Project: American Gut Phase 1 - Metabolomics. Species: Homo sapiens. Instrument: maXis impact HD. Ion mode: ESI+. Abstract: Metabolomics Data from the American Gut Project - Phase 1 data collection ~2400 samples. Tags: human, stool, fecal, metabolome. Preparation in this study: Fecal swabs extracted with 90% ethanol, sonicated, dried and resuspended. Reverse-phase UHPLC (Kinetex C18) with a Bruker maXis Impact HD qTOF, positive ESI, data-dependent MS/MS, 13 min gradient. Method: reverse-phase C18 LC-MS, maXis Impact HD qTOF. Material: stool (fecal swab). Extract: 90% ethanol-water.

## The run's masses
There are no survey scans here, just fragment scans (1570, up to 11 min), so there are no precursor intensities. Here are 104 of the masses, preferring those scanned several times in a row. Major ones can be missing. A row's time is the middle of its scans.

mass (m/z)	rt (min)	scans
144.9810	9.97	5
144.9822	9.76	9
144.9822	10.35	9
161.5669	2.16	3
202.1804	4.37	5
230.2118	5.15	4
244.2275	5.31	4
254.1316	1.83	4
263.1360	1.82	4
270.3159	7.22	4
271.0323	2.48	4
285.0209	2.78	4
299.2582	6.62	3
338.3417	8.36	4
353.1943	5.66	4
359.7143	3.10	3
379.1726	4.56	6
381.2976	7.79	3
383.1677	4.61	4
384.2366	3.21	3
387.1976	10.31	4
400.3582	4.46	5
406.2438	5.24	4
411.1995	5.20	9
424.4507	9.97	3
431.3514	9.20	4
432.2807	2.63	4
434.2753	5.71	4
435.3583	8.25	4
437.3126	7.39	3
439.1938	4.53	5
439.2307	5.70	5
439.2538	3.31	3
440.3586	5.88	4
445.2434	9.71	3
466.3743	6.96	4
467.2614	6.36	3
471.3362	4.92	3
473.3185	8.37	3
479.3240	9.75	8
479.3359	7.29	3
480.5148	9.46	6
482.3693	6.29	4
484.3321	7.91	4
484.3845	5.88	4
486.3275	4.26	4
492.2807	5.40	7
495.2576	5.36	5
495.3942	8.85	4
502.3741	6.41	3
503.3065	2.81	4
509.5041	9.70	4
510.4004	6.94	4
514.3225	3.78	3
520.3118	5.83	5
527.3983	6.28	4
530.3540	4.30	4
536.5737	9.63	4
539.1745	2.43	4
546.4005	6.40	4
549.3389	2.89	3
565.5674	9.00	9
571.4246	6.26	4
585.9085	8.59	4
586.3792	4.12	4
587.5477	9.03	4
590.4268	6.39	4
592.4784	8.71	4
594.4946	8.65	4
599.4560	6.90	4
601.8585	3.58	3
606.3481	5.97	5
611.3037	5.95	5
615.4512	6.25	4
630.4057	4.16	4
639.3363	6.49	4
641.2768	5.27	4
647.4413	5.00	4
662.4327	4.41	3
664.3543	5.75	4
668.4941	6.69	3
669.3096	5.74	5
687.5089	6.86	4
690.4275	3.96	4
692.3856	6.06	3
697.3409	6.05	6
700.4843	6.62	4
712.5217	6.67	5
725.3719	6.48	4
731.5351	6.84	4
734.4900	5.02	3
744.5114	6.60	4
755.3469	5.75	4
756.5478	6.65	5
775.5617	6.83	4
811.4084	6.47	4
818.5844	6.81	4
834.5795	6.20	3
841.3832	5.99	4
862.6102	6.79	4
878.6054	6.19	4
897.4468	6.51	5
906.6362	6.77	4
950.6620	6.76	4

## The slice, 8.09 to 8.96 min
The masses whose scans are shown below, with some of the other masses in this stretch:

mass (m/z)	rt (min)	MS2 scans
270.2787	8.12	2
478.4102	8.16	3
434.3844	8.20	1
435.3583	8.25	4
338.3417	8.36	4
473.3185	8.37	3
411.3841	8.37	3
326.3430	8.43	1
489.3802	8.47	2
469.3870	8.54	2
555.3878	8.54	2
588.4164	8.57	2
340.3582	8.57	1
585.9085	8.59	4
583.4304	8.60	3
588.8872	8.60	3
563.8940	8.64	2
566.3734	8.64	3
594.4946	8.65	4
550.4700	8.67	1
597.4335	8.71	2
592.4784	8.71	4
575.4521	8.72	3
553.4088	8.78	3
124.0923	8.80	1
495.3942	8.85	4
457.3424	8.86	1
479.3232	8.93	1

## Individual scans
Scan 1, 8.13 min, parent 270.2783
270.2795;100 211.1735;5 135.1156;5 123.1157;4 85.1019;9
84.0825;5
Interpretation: Best ion formula, uncertain: C17H36NO+. A better scan would help confirm this.
Peaks: m/z 85.1019 C6H13+ | m/z 123.1157 C9H15+ | m/z 135.1156 C10H15+ | m/z 270.2795 C17H36NO+ precursor

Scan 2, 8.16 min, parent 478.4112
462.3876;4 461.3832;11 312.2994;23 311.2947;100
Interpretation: Composition C26H56NO6+; not identified further. Some main peaks are unassigned, so the spectrum may be mixed.

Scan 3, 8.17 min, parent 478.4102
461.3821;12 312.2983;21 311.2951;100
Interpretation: Composition C26H56NO6+; not identified further. Some main peaks are unassigned, so the spectrum may be mixed.

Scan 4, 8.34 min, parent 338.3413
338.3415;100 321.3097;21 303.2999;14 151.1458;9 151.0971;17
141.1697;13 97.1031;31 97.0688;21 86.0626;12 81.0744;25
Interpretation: Best ion formula, uncertain: C22H44NO+.

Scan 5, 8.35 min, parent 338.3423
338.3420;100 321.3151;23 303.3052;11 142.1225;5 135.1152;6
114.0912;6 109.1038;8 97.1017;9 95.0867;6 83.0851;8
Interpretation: Likely the lipid FA 22:1 amide (C22H43NO, [M+H]+).
Peaks: m/z 83.0851 C6H11+ | m/z 97.1017 C7H13+ | m/z 114.0912 C6H12NO+ | m/z 142.1225 C8H16NO+ | m/z 303.3052 C22H39+ (H2O + NH3 lost) | m/z 321.3151 C22H41O+ (NH3 lost) | m/z 338.3420 C22H44NO+ precursor

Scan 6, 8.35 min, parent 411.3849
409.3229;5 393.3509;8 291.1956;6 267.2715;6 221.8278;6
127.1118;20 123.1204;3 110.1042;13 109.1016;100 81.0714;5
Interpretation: C26H51O3+; most likely C26H50O3 as [M+H]+. No structure assigned. A better scan would help confirm this.
Candidates for C26H50O3 [M+H]+, with the chance of each: 13% 4-(oxolan-2-yl)butan-2-yl octadecanoate, CCCCCCCCCCCCCCCCCC(=O)OC(C)CCC1CCCO1 | 3% octyl (Z,12R)-12-hydroxyoctadec-9-enoate, CCCCCCCCOC(=O)CCCCCCCC=CCC(O)CCCCCC | 84% none of these
Peaks: m/z 109.1016 C8H13+ | m/z 127.1118 C8H15O+

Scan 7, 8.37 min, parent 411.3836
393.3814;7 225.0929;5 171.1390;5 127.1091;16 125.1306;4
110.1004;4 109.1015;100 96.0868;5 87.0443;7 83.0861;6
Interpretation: C26H51O3+; most likely C26H50O3 as [M+H]+. No structure assigned. A better scan would help confirm this.
Peaks: m/z 83.0861 C6H11+ | m/z 87.0443 C4H7O2+ | m/z 109.1015 C8H13+

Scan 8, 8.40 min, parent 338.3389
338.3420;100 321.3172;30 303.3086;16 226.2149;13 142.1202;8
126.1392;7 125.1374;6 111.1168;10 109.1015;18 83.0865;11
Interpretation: Low-mass fragments fit 111.1168 C8H15+, 109.1015 C8H13+.

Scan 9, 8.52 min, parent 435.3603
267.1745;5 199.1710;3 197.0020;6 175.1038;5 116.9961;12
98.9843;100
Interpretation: [M+H]+ of C24H51O4P; best candidate, uncertain: Tris(2-ethylhexyl)phosphate, CCCCC(CC)COP(=O)(OCC(CC)CCCC)OCC(CC)CCCC.
Candidates for C24H51O4P [M+H]+, with the chance of each: 67% Tris(2-ethylhexyl)phosphate, CCCCC(CC)COP(=O)(OCC(CC)CCCC)OCC(CC)CCCC | 5% dodecyl dihexyl phosphate, CCCCCCCCCCCCOP(=O)(OCCCCCC)OCCCCCC | 28% none of these
Peaks: m/z 98.9843 H4O4P+

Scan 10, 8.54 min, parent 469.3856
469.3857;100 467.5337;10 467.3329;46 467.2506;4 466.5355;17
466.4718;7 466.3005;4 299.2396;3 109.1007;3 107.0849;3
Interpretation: Best ion formula, uncertain: C26H54NaO5+. Another ion of the same compound would help confirm this.

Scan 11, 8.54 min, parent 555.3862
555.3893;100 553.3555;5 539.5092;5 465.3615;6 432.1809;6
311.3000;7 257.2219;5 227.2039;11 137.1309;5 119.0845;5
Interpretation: Low-mass fragments fit 119.0845 C9H11+.

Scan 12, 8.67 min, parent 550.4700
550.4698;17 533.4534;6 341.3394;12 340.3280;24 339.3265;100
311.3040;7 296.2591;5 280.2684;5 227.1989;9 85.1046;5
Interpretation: Best ion formula, uncertain: C30H64NO7+. A better scan would help confirm this. Some main peaks are unassigned, so the spectrum may be mixed.

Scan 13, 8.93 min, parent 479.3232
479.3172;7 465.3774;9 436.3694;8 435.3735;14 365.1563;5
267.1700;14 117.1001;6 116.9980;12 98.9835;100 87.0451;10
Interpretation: Best ion formula, uncertain: C28H44N2NaO3+. Another ion of the same compound would help confirm this.

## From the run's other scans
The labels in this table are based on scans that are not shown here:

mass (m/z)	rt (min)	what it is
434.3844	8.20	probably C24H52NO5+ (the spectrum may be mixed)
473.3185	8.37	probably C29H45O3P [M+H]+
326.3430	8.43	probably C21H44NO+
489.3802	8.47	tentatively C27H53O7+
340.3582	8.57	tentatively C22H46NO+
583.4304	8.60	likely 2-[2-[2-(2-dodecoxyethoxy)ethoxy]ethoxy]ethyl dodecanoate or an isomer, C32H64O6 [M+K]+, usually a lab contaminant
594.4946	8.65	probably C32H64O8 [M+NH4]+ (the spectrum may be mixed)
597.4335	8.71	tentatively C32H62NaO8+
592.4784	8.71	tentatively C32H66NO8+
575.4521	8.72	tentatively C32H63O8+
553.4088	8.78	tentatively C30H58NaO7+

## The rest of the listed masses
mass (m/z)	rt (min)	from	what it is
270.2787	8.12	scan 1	tentatively C17H36NO+
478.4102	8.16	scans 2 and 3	probably C26H56NO6+ (the spectrum may be mixed)
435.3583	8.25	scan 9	tentatively Tris(2-ethylhexyl)phosphate, C24H51O4P [M+H]+, usually a lab contaminant
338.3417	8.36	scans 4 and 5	likely FA 22:1 amide, C22H43NO [M+H]+, usually a lab contaminant
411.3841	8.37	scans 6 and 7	probably C26H50O3 [M+H]+
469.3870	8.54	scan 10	tentatively C26H54NaO5+
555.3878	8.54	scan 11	unknown
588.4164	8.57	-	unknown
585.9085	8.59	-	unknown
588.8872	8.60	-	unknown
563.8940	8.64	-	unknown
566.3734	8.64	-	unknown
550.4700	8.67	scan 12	tentatively C30H64NO7+ (the spectrum may be mixed)
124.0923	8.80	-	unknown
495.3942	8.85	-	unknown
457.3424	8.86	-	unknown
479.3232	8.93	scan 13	tentatively C28H44N2NaO3+